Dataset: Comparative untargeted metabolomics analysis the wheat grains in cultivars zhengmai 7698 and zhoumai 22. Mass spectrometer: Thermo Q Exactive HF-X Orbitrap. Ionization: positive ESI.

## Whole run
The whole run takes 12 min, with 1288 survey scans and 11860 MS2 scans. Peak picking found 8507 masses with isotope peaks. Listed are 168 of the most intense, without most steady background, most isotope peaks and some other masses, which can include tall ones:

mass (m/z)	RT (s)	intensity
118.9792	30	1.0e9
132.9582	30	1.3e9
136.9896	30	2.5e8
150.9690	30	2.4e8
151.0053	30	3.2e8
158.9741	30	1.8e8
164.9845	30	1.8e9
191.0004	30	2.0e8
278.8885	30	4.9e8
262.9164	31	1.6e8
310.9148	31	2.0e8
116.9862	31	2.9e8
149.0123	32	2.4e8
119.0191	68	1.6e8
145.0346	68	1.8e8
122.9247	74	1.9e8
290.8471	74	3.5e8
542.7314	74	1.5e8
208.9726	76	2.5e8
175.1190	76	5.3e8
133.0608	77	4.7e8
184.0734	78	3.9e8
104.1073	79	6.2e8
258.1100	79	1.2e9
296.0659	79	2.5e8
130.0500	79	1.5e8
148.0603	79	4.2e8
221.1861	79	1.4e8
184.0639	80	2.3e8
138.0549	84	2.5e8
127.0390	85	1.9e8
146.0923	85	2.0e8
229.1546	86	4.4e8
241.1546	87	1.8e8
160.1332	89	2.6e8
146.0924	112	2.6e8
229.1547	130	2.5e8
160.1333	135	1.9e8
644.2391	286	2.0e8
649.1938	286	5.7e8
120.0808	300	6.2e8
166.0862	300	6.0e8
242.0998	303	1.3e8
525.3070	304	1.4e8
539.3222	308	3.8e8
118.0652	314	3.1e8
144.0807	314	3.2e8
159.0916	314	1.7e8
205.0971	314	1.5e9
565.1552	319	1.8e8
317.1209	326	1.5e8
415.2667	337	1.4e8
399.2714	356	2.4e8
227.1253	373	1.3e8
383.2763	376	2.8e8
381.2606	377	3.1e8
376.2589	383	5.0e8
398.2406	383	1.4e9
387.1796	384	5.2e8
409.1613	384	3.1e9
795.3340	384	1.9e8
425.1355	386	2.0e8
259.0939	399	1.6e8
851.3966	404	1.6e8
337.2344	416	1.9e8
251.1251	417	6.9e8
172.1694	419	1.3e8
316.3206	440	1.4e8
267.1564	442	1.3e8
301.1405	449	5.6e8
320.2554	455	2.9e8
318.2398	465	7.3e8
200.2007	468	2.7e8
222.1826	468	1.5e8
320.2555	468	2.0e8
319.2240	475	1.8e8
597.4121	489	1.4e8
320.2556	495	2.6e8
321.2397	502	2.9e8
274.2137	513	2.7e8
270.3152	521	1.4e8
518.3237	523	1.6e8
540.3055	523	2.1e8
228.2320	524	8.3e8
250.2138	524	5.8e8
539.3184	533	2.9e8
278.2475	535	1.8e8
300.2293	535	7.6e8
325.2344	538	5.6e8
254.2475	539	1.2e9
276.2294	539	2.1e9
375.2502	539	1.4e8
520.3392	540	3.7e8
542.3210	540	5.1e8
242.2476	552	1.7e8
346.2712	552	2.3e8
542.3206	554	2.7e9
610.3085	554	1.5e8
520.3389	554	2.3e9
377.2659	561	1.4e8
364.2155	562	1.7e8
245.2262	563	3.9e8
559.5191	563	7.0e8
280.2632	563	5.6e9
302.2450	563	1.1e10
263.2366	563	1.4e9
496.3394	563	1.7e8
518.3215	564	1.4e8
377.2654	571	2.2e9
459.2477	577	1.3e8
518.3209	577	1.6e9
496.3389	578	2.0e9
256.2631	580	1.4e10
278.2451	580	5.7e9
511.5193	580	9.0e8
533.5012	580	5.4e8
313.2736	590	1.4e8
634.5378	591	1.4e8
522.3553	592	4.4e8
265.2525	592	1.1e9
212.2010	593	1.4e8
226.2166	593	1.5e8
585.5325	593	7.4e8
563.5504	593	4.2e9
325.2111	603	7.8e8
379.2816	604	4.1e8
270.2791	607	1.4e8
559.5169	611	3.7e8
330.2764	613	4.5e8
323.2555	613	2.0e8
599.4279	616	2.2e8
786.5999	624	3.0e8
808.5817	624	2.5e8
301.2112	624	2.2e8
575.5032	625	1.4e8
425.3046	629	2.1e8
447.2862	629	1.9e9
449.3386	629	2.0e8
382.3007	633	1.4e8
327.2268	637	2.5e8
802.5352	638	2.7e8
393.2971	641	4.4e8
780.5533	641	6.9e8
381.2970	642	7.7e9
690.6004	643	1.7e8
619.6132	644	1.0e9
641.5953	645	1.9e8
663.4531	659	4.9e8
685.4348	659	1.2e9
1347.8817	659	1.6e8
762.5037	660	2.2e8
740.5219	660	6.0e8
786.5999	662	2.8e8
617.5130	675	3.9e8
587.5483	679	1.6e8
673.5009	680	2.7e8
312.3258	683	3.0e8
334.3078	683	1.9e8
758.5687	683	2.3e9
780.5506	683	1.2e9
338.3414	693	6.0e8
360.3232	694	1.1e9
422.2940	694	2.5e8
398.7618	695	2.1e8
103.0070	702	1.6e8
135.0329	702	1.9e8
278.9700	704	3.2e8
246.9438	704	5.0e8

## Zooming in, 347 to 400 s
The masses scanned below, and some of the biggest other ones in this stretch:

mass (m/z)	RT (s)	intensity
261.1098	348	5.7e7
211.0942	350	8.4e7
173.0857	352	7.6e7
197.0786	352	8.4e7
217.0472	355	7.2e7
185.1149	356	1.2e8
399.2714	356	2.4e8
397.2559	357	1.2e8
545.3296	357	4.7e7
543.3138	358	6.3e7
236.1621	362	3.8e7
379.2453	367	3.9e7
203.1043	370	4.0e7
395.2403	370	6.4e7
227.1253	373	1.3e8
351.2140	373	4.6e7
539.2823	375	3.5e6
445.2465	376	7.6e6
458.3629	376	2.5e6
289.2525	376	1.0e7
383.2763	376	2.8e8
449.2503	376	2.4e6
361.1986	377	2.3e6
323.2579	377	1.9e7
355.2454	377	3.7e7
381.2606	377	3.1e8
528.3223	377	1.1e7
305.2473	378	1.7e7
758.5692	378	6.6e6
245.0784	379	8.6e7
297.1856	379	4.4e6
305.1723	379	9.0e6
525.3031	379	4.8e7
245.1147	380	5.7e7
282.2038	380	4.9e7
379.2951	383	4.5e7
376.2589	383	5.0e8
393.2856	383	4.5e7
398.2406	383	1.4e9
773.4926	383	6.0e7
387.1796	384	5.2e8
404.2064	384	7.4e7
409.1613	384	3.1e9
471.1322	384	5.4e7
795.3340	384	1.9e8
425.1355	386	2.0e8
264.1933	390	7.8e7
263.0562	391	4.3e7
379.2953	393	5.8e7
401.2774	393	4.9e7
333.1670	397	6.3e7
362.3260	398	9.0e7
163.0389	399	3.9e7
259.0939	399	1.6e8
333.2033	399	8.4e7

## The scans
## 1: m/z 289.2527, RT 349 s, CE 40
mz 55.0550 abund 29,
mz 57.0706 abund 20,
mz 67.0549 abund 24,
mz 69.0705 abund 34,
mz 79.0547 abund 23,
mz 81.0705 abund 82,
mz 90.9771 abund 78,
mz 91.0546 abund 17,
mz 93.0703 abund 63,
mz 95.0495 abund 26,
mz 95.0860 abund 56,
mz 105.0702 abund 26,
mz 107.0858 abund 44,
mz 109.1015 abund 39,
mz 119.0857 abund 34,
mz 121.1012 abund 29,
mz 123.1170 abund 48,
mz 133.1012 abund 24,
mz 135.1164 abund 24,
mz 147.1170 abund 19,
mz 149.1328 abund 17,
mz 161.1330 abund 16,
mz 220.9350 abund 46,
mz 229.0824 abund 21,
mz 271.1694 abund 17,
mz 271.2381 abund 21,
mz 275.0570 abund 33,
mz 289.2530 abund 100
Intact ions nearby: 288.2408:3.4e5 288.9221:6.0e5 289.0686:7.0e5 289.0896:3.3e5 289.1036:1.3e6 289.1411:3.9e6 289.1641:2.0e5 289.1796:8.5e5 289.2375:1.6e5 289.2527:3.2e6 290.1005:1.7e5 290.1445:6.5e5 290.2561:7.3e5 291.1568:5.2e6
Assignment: The ion is C20H33O+. Confidence 1.00.
Assigned peaks:
  289.2530 = precursor
  161.1330 = C12H17+
  149.1328 = C11H17+
  147.1170 = C11H15+
  135.1164 = C10H15+
  133.1012 = C10H13+
  123.1170 = C9H15+
  121.1012 = C9H13+
  119.0857 = C9H11+
  109.1015 = C8H13+
  107.0858 = C8H11+
  105.0702 = C8H9+
  95.0860 = C7H11+
  95.0495 = C6H7O+
  93.0703 = C7H9+
  91.0546 = C7H7+
  81.0705 = C6H9+
  79.0547 = C6H7+
  69.0705 = C5H9+
  67.0549 = C5H7+
  57.0706 = C4H9+
  55.0550 = C4H7+

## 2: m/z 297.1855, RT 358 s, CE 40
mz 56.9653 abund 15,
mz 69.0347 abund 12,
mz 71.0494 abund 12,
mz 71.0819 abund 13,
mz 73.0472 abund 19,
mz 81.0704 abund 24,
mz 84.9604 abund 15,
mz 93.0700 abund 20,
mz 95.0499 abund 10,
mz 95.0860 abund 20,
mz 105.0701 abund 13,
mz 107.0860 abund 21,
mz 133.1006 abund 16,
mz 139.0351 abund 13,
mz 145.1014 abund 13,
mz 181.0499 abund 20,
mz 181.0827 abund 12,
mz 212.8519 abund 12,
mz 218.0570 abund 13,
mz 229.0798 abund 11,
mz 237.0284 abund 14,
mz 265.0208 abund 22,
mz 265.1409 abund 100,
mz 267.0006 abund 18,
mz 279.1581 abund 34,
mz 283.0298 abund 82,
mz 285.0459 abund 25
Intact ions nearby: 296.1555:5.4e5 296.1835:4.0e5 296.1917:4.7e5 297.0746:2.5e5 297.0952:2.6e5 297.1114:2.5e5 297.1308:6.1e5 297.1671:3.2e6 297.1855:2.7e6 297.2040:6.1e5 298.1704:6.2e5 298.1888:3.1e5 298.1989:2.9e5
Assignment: Fragments with one fitting formula: 145.1014 C11H13+, 107.0860 C8H11+, 105.0701 C8H9+, 95.0860 C7H11+, 95.0499 C6H7O+, 93.0700 C7H9+, 81.0704 C6H9+, 71.0494 C4H7O+. The spectrum may be mixed.

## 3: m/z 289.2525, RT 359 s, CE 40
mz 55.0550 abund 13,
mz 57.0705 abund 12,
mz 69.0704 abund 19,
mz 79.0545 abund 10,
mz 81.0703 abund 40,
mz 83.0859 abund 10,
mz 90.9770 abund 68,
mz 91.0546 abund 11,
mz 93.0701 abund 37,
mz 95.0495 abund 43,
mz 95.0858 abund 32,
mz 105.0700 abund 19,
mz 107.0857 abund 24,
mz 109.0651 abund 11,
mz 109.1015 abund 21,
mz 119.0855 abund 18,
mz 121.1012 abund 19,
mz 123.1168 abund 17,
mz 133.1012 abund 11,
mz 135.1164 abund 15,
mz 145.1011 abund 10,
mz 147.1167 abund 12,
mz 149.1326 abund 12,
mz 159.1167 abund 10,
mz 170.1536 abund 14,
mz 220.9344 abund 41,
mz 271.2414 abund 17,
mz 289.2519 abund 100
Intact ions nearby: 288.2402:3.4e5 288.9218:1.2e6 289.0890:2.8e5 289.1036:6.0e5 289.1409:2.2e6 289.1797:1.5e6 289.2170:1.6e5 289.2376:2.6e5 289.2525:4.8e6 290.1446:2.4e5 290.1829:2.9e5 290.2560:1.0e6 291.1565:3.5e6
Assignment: The ion is C20H33O+. Confidence 1.00. The spectrum may be mixed.
Assigned peaks:
  289.2519 = precursor
  159.1167 = C12H15+
  149.1326 = C11H17+
  147.1167 = C11H15+
  145.1011 = C11H13+
  135.1164 = C10H15+
  133.1012 = C10H13+
  123.1168 = C9H15+
  121.1012 = C9H13+
  119.0855 = C9H11+
  109.1015 = C8H13+
  109.0651 = C7H9O+
  107.0857 = C8H11+
  105.0700 = C8H9+
  95.0858 = C7H11+
  95.0495 = C6H7O+
  93.0701 = C7H9+
  91.0546 = C7H7+
  83.0859 = C6H11+
  81.0703 = C6H9+
  79.0545 = C6H7+
  69.0704 = C5H9+
  57.0705 = C4H9+
  55.0550 = C4H7+

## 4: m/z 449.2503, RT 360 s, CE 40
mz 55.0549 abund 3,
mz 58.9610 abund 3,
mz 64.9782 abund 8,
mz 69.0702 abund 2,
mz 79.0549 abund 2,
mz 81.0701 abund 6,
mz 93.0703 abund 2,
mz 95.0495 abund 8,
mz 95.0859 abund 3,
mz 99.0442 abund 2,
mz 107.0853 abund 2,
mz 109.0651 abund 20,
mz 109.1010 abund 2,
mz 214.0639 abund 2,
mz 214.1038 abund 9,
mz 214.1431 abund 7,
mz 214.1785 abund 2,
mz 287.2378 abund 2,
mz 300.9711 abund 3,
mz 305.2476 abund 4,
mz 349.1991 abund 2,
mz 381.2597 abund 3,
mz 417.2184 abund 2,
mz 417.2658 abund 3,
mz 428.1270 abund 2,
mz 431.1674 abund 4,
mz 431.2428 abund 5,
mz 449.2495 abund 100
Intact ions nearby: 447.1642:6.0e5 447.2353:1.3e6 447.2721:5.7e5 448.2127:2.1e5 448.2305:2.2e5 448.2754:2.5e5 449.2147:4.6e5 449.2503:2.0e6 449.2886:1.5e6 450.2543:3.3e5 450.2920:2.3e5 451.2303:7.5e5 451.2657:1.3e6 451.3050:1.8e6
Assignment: Fragments with one fitting formula: 109.1010 C8H13+, 109.0651 C7H9O+, 107.0853 C8H11+, 99.0442 C5H7O2+, 95.0859 C7H11+, 95.0495 C6H7O+, 93.0703 C7H9+, 81.0701 C6H9+, 79.0549 C6H7+, 69.0702 C5H9+, 55.0549 C4H7+.

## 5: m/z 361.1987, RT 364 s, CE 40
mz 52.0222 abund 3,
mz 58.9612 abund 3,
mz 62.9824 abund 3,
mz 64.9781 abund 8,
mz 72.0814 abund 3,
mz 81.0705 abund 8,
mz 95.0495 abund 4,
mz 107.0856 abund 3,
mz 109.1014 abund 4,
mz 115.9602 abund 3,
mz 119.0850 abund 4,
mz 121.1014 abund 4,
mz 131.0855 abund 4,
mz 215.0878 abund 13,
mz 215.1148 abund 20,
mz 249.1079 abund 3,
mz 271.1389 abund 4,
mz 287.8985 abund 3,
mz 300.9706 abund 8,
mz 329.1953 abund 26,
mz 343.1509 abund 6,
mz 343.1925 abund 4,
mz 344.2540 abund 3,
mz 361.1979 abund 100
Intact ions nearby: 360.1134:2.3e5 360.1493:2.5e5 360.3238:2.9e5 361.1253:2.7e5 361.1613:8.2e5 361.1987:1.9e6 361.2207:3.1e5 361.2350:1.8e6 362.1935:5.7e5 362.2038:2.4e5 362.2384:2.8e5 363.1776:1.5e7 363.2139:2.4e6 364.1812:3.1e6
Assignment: Ion formula probably C19H30NaO5+. This ion alone may not settle the call. The spectrum may be mixed.

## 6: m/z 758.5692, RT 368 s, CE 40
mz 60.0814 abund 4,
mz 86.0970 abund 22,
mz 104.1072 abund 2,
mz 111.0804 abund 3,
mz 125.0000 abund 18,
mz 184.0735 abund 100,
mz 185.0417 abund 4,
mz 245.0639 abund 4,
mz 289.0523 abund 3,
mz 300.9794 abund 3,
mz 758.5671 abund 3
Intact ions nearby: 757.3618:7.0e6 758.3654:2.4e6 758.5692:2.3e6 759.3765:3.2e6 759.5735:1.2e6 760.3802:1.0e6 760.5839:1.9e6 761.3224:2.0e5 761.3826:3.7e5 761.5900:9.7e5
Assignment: Lipid PC 34:2 (C42H80NO8P, [M+H]+); chains and positions are not fixed. Confidence 0.98.
Assigned peaks:
  758.5671 = precursor
  184.0735 = C5H15NO4P+
  125.0000 = C2H6O4P+
  86.0970 = C5H12N+

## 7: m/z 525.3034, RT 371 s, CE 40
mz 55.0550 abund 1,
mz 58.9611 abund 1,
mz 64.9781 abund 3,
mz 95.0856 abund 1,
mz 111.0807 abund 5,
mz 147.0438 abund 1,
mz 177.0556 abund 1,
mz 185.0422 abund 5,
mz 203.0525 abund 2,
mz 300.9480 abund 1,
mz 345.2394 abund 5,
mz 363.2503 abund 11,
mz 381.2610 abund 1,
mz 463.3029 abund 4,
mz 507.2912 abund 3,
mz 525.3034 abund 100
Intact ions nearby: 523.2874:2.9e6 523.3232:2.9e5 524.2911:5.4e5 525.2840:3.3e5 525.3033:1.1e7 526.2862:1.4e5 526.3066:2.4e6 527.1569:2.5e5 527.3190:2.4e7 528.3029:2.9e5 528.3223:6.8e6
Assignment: Ion C26H46NaO9+, likely [M+Na]+ of C26H46O9; structure open. Confidence 0.98.
Assigned peaks:
  525.3034 = precursor
  463.3029 = C25H44NaO6+ (CH2O3 lost)
  381.2610 = C20H38NaO5+
  363.2503 = C20H36NaO4+
  345.2394 = C20H34NaO3+
  203.0525 = C6H12NaO6+
  185.0422 = C6H10NaO5+
  177.0556 = C10H9O3+
  147.0438 = C9H7O2+
  111.0807 = C7H11O+
  95.0856 = C7H11+
  55.0550 = C4H7+

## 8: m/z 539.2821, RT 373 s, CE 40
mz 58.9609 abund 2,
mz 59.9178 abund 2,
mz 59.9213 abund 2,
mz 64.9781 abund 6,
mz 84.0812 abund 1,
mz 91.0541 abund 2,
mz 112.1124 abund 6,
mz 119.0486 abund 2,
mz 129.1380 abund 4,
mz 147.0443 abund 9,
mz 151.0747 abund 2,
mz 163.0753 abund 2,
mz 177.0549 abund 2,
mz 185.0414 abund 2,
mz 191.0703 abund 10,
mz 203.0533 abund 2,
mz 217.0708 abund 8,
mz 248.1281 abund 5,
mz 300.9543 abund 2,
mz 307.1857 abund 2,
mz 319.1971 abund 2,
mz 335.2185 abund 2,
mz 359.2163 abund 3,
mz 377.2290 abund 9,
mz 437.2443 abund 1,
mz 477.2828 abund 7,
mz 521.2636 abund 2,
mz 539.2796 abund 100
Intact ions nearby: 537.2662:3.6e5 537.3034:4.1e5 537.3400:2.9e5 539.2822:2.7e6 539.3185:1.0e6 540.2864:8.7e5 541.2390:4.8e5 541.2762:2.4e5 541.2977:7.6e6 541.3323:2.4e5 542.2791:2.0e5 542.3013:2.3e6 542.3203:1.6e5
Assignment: Precursor loses C6H10O5 to 377.2290. Fragments with one fitting formula: 112.1124 C7H14N+, 91.0541 C7H7+, 84.0812 C5H10N+.

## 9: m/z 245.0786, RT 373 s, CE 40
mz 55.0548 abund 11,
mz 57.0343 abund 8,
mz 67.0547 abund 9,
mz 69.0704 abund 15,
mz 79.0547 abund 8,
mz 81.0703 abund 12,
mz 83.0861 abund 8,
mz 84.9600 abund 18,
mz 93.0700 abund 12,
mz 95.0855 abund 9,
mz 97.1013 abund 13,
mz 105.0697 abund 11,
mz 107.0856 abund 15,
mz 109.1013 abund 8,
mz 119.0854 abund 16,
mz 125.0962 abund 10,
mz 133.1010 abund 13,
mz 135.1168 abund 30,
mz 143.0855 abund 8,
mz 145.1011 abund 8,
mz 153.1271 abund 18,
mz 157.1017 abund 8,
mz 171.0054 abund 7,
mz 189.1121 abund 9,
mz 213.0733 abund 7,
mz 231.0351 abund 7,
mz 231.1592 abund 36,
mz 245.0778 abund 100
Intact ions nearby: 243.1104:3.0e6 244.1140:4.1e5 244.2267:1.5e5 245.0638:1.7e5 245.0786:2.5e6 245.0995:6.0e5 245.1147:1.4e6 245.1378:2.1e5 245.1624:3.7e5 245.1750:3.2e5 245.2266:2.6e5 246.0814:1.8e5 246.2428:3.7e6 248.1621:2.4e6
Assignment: Ion formula probably C12H14NaO4+. Possibly formed in the source. Confidence 0.58. The spectrum may be mixed.
Assigned peaks:
  245.0778 = precursor
  143.0855 = C11H11+
  133.1010 = C10H13+
  125.0962 = C8H13O+
  119.0854 = C9H11+
  109.1013 = C8H13+
  107.0856 = C8H11+
  105.0697 = C8H9+
  95.0855 = C7H11+
  93.0700 = C7H9+
  83.0861 = C6H11+
  81.0703 = C6H9+
  79.0547 = C6H7+
  69.0704 = C5H9+
  67.0547 = C5H7+
  57.0343 = C3H5O+
  55.0548 = C4H7+

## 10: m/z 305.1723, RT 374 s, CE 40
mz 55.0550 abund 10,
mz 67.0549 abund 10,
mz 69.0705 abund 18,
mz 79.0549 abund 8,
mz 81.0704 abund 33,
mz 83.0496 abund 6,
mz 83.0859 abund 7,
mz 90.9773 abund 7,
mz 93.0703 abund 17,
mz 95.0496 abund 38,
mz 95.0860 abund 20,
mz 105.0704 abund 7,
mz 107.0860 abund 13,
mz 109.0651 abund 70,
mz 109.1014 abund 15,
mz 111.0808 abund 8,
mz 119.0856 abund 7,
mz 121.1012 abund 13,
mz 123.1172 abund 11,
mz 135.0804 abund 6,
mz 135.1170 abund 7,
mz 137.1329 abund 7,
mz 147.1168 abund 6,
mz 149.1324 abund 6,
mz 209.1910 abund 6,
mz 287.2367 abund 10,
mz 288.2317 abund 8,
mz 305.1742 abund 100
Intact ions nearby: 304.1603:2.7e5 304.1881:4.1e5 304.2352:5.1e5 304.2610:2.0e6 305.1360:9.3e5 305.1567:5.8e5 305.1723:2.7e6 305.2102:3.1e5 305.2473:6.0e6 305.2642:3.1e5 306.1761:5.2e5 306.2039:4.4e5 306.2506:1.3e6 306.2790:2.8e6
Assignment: Ion C16H26NaO4+, likely [M+Na]+ of C16H26O4; structure open. Confidence 0.77. The spectrum may be mixed.
Assigned peaks:
  305.1742 = precursor
  209.1910 = C14H25O+ (C2HNaO3 lost)
  149.1324 = C11H17+
  147.1168 = C11H15+
  137.1329 = C10H17+
  135.1170 = C10H15+
  135.0804 = C9H11O+
  123.1172 = C9H15+
  121.1012 = C9H13+
  119.0856 = C9H11+
  111.0808 = C7H11O+
  109.1014 = C8H13+
  109.0651 = C7H9O+
  107.0860 = C8H11+
  105.0704 = C8H9+
  95.0860 = C7H11+
  95.0496 = C6H7O+
  93.0703 = C7H9+
  83.0859 = C6H11+
  83.0496 = C5H7O+
  81.0704 = C6H9+
  79.0549 = C6H7+
  69.0705 = C5H9+
  67.0549 = C5H7+
  55.0550 = C4H7+

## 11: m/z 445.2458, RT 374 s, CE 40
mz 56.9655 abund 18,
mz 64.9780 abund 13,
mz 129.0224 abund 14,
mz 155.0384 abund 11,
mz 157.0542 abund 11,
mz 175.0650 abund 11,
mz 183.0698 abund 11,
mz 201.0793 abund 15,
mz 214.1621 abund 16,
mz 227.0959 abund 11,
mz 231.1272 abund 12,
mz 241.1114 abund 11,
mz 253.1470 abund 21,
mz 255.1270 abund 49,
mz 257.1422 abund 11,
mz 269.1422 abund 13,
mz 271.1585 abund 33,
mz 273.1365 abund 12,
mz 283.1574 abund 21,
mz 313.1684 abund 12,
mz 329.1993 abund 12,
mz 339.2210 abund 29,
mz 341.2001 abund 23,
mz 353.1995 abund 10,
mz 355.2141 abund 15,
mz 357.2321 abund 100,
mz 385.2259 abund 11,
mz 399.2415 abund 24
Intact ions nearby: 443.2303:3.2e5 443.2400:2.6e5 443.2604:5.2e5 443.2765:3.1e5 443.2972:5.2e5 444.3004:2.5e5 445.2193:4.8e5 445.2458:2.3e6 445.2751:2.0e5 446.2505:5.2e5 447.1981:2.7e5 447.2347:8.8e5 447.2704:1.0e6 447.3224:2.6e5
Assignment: Precursor loses CH2O2 to 399.2415, C2H4O2 to 385.2259. Tentative formulas, best first: C22H38ClN2O5+ 0.37.

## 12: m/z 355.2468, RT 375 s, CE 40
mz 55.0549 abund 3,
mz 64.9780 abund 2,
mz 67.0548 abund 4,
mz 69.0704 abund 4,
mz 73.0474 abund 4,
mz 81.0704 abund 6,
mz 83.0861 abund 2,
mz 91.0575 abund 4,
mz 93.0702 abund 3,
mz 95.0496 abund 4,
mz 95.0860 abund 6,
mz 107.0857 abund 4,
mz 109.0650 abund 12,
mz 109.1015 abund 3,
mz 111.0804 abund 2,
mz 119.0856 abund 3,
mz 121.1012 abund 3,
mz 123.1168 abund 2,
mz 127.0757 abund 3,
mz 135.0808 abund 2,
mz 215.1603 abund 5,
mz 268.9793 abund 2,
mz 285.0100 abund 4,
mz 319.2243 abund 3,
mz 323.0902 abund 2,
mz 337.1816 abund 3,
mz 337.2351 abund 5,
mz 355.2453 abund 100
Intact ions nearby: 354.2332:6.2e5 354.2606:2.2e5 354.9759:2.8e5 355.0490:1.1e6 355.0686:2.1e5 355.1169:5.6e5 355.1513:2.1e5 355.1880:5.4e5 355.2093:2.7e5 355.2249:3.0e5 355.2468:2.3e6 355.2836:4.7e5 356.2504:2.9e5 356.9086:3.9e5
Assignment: Ion C18H36NaO5+, likely [M+Na]+ of C18H36O5; structure open. Confidence 0.73. The spectrum may be mixed.
Assigned peaks:
  355.2453 = precursor
  337.2351 = C18H34NaO4+ (H2O lost)
  135.0808 = C9H11O+
  127.0757 = C7H11O2+
  123.1168 = C9H15+
  121.1012 = C9H13+
  119.0856 = C9H11+
  111.0804 = C7H11O+
  109.1015 = C8H13+
  109.0650 = C7H9O+
  107.0857 = C8H11+
  95.0860 = C7H11+
  95.0496 = C6H7O+
  93.0702 = C7H9+
  83.0861 = C6H11+
  81.0704 = C6H9+
  69.0704 = C5H9+
  67.0548 = C5H7+
  55.0549 = C4H7+

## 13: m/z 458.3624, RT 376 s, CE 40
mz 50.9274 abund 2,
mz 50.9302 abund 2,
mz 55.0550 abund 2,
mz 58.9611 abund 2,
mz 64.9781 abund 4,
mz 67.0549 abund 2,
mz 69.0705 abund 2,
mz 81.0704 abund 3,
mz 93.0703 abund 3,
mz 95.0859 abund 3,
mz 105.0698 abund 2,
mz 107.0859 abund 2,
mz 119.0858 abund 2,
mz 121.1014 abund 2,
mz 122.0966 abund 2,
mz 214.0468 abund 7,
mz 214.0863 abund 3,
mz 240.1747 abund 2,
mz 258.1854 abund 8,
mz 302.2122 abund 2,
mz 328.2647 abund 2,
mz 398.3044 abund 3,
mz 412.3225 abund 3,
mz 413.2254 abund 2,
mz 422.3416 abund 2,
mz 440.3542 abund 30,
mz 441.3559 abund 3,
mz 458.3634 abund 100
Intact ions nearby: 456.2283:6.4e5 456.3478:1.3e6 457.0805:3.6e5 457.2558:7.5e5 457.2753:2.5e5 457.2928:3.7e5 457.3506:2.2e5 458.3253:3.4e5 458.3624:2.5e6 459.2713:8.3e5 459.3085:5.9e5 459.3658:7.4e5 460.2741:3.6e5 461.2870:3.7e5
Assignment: The ion is C29H48NO3+. Confidence 0.97.
Assigned peaks:
  458.3634 = precursor
  440.3542 = C29H46NO2+ (H2O lost)
  422.3416 = C29H44NO+ (2 H2O lost)
  412.3225 = C27H42NO2+ (C2H6O lost)
  328.2647 = C22H34NO+
  302.2122 = C19H28NO2+
  258.1854 = C17H24NO+
  240.1747 = C17H22N+
  214.0863 = C13H12NO2+
  122.0966 = C8H12N+
  121.1014 = C9H13+
  119.0858 = C9H11+
  107.0859 = C8H11+
  105.0698 = C8H9+
  95.0859 = C7H11+
  93.0703 = C7H9+
  81.0704 = C6H9+
  69.0705 = C5H9+
  67.0549 = C5H7+
  55.0550 = C4H7+

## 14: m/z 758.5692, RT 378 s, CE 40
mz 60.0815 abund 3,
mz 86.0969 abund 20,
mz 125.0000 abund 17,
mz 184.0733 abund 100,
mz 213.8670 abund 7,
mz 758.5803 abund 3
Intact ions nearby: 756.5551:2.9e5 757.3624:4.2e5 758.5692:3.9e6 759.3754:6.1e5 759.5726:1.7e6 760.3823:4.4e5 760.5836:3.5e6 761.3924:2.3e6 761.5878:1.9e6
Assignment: Fragments are those of a phosphatidylcholine. Mass fits PC 34:2, C42H80NO8P, as [M+H]+.
Assigned peaks:
  758.5803 = precursor
  184.0733 = C5H15NO4P+
  125.0000 = C2H6O4P+
  86.0969 = C5H12N+

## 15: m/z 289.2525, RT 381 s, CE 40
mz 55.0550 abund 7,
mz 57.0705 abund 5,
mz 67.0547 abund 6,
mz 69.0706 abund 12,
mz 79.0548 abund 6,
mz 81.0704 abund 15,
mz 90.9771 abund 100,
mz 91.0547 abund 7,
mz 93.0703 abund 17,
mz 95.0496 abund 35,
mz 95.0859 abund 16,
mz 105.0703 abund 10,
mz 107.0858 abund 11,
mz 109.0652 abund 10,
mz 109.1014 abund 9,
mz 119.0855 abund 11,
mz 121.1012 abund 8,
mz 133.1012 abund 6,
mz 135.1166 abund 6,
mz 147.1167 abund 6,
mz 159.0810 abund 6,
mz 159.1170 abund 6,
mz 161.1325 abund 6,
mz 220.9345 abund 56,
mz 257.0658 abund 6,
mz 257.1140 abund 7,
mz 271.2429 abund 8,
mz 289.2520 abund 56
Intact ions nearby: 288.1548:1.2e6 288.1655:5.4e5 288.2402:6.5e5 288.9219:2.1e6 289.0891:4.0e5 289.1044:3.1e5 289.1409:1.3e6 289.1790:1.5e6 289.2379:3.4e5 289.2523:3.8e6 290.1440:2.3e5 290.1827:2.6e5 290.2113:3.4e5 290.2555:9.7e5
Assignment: The ion is C20H33O+. The spectrum may be mixed.

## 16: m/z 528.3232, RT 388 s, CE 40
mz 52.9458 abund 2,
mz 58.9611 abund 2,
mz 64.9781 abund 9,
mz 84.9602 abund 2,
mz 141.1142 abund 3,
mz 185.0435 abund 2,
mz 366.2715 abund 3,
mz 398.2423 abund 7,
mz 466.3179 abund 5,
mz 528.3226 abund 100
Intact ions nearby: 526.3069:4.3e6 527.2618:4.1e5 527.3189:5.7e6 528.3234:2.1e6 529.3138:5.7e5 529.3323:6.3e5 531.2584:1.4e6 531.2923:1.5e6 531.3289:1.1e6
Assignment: Ion formula probably C26H48NaO9+. What was isolated is the M+1 isotope of that ion.

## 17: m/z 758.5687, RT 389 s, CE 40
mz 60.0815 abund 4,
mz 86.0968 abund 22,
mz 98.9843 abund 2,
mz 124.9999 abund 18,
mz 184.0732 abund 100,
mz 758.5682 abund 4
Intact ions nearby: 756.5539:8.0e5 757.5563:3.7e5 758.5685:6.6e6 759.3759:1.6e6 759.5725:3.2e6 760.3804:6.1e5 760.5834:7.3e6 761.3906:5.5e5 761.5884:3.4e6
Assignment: [M+H]+ of PC 34:2, C42H80NO8P (rule-based lipid annotation).
Assigned peaks:
  758.5682 = precursor
  184.0732 = C5H15NO4P+
  124.9999 = C2H6O4P+
  86.0968 = C5H12N+
  60.0815 = C3H10N+

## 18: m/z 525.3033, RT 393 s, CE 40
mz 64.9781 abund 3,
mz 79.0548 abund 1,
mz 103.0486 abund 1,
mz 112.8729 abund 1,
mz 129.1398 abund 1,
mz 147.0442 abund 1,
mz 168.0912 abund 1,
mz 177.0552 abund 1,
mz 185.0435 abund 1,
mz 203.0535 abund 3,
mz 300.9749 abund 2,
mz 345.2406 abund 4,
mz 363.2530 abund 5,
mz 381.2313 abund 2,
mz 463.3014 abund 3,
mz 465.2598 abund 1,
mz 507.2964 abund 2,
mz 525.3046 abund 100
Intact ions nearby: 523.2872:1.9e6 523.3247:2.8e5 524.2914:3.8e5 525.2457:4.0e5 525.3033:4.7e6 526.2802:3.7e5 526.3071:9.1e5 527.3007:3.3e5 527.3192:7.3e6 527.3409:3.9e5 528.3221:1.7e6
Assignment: Ion C26H46NaO9+, likely [M+Na]+ of C26H46O9; structure open. Confidence 0.94.
Assigned peaks:
  525.3046 = precursor
  507.2964 = C26H44NaO8+ (H2O lost)
  345.2406 = C20H34NaO3+
  203.0535 = C6H12NaO6+
  185.0435 = C6H10NaO5+
  177.0552 = C10H9O3+
  147.0442 = C9H7O2+
  79.0548 = C6H7+

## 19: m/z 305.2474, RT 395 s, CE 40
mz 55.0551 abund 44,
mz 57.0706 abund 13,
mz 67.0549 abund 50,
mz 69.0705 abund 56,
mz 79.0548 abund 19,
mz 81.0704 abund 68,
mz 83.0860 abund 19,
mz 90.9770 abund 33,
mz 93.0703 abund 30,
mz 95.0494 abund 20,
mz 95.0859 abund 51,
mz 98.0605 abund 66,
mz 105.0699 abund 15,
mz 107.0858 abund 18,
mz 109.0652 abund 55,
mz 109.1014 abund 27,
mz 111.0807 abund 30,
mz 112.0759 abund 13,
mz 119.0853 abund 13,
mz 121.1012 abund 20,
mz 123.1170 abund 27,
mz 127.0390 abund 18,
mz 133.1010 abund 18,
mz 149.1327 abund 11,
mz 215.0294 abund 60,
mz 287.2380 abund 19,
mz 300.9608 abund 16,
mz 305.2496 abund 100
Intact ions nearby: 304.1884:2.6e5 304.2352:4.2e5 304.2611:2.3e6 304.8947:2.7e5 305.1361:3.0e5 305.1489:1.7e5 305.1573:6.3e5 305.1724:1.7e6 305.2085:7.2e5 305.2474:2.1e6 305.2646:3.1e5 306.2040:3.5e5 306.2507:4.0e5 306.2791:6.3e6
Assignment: The ion is C20H33O2+. Confidence 1.00.
Assigned peaks:
  305.2496 = precursor
  287.2380 = C20H31O+ (H2O lost)
  149.1327 = C11H17+
  133.1010 = C10H13+
  123.1170 = C9H15+
  121.1012 = C9H13+
  119.0853 = C9H11+
  111.0807 = C7H11O+
  109.1014 = C8H13+
  109.0652 = C7H9O+
  107.0858 = C8H11+
  105.0699 = C8H9+
  95.0859 = C7H11+
  95.0494 = C6H7O+
  93.0703 = C7H9+
  83.0860 = C6H11+
  81.0704 = C6H9+
  79.0548 = C6H7+
  69.0705 = C5H9+
  67.0549 = C5H7+
  57.0706 = C4H9+
  55.0551 = C4H7+

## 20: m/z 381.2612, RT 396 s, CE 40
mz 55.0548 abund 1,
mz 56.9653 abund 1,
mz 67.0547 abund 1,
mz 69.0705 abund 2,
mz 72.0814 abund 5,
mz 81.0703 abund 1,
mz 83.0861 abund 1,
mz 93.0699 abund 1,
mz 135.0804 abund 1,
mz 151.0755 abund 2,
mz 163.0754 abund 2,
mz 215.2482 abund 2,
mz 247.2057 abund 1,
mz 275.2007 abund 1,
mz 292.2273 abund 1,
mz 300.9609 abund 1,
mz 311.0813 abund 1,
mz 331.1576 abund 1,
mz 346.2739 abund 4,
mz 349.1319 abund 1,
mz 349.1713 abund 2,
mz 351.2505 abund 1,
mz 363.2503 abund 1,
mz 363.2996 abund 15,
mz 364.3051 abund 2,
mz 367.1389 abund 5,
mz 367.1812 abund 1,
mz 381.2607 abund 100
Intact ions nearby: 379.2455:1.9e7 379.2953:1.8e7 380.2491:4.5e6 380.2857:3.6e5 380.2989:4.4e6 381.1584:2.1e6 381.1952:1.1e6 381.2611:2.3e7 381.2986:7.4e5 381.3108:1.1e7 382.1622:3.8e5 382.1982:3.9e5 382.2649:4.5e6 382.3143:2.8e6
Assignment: Fragments with one fitting formula: 93.0699 C7H9+, 83.0861 C6H11+, 72.0814 C4H10N+, 69.0705 C5H9+, 67.0547 C5H7+, 55.0548 C4H7+.

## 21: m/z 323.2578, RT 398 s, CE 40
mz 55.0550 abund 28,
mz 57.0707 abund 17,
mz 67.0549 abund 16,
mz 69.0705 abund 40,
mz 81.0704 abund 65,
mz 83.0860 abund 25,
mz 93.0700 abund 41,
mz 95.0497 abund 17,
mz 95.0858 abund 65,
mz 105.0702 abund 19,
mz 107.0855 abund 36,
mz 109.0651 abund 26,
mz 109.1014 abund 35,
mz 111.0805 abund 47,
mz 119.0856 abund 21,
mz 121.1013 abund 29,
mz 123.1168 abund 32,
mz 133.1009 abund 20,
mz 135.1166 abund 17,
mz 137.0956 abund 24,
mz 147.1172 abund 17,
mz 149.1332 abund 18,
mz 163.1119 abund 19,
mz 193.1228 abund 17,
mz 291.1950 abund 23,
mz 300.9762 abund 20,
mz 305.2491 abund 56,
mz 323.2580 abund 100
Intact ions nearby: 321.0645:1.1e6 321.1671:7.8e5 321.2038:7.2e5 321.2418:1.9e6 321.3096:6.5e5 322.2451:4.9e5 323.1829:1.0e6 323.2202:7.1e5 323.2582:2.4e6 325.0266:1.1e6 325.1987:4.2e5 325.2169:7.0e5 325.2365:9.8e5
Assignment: The ion is C20H35O3+. Confidence 1.00.
Assigned peaks:
  323.2580 = precursor
  305.2491 = C20H33O2+ (H2O lost)
  193.1228 = C12H17O2+
  163.1119 = C11H15O+
  149.1332 = C11H17+
  147.1172 = C11H15+
  137.0956 = C9H13O+
  135.1166 = C10H15+
  133.1009 = C10H13+
  123.1168 = C9H15+
  121.1013 = C9H13+
  119.0856 = C9H11+
  111.0805 = C7H11O+
  109.1014 = C8H13+
  109.0651 = C7H9O+
  107.0855 = C8H11+
  105.0702 = C8H9+
  95.0858 = C7H11+
  95.0497 = C6H7O+
  93.0700 = C7H9+
  83.0860 = C6H11+
  81.0704 = C6H9+
  69.0705 = C5H9+
  67.0549 = C5H7+
  57.0707 = C4H9+
  55.0550 = C4H7+

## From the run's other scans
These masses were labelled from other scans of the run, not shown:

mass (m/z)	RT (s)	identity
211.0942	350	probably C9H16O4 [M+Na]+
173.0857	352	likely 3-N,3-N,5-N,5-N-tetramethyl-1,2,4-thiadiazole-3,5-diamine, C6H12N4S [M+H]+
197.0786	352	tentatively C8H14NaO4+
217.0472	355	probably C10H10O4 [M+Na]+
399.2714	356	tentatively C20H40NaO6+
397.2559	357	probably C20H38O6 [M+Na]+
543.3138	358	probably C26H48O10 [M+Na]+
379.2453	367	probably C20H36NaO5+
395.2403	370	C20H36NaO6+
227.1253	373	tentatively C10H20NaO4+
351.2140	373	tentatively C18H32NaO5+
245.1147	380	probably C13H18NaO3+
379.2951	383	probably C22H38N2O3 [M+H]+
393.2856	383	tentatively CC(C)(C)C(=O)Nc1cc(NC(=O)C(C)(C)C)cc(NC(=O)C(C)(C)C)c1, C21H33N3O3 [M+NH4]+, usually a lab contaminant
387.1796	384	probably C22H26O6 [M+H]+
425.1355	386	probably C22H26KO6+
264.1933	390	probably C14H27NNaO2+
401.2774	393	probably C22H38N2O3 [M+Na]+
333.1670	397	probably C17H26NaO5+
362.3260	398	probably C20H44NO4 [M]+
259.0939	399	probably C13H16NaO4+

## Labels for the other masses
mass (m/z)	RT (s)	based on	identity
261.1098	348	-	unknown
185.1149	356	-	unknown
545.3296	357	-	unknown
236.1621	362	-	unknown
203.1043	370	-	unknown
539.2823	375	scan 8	unknown
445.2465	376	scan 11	unknown
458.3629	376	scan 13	C29H48NO3+
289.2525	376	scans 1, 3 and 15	C20H33O+
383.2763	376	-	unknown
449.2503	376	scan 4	unknown
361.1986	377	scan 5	tentatively C19H30NaO5+ (the spectrum may be mixed)
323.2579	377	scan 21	C20H35O3+
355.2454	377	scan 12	probably C18H36O5 [M+Na]+ (the spectrum may be mixed)
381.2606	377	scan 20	unknown
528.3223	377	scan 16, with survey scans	probably an isotope peak of 527.3190
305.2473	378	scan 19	C20H33O2+
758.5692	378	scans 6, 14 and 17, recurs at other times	PC 34:2, C42H80NO8P [M+H]+ (perhaps background, or a peak's tail)
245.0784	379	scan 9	tentatively C12H14NaO4+ (the spectrum may be mixed)
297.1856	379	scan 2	unknown
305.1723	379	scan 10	probably C16H26O4 [M+Na]+ (the spectrum may be mixed)
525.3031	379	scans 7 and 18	probably C26H46O9 [M+Na]+
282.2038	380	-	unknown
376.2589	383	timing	probably [M+H]+ of the molecule that gives 393.2856 (C21H33N3O3), usually a lab contaminant
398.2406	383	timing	probably [M+Na]+ of the molecule that gives 393.2856 (C21H33N3O3), usually a lab contaminant
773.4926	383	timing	probably [2M+Na]+ of the molecule that gives 393.2856 (C21H33N3O3), usually a lab contaminant
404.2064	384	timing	probably [M+NH4]+ of the molecule that gives 387.1796 (C22H26O6)
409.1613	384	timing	probably [M+Na]+ of the molecule that gives 387.1796 (C22H26O6)
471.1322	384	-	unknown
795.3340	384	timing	probably [2M+Na]+ of the molecule that gives 387.1796 (C22H26O6)
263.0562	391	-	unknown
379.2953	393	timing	probably [M+H]+ of the molecule that gives 401.2774 (C22H38N2O3)
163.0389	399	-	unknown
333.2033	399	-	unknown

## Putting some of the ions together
- At 383 s, 4 masses probably come from one molecule, tentatively CC(C)(C)C(=O)Nc1cc(NC(=O)C(C)(C)C)cc(NC(=O)C(C)(C)C)c1 (C21H33N3O3), usually a lab contaminant: 393.2856 [M+NH4]+, 376.2589 [M+H]+, 398.2406 [M+Na]+ and 773.4926 [2M+Na]+.
- At 384 s, 4 masses probably come from one molecule, C22H26O6: 387.1796 [M+H]+, 409.1613 [M+Na]+, 404.2064 [M+NH4]+ and 795.3340 [2M+Na]+.
- At 393 s, 2 masses probably come from one molecule, C22H38N2O3: 401.2774 [M+Na]+ and 379.2953 [M+H]+.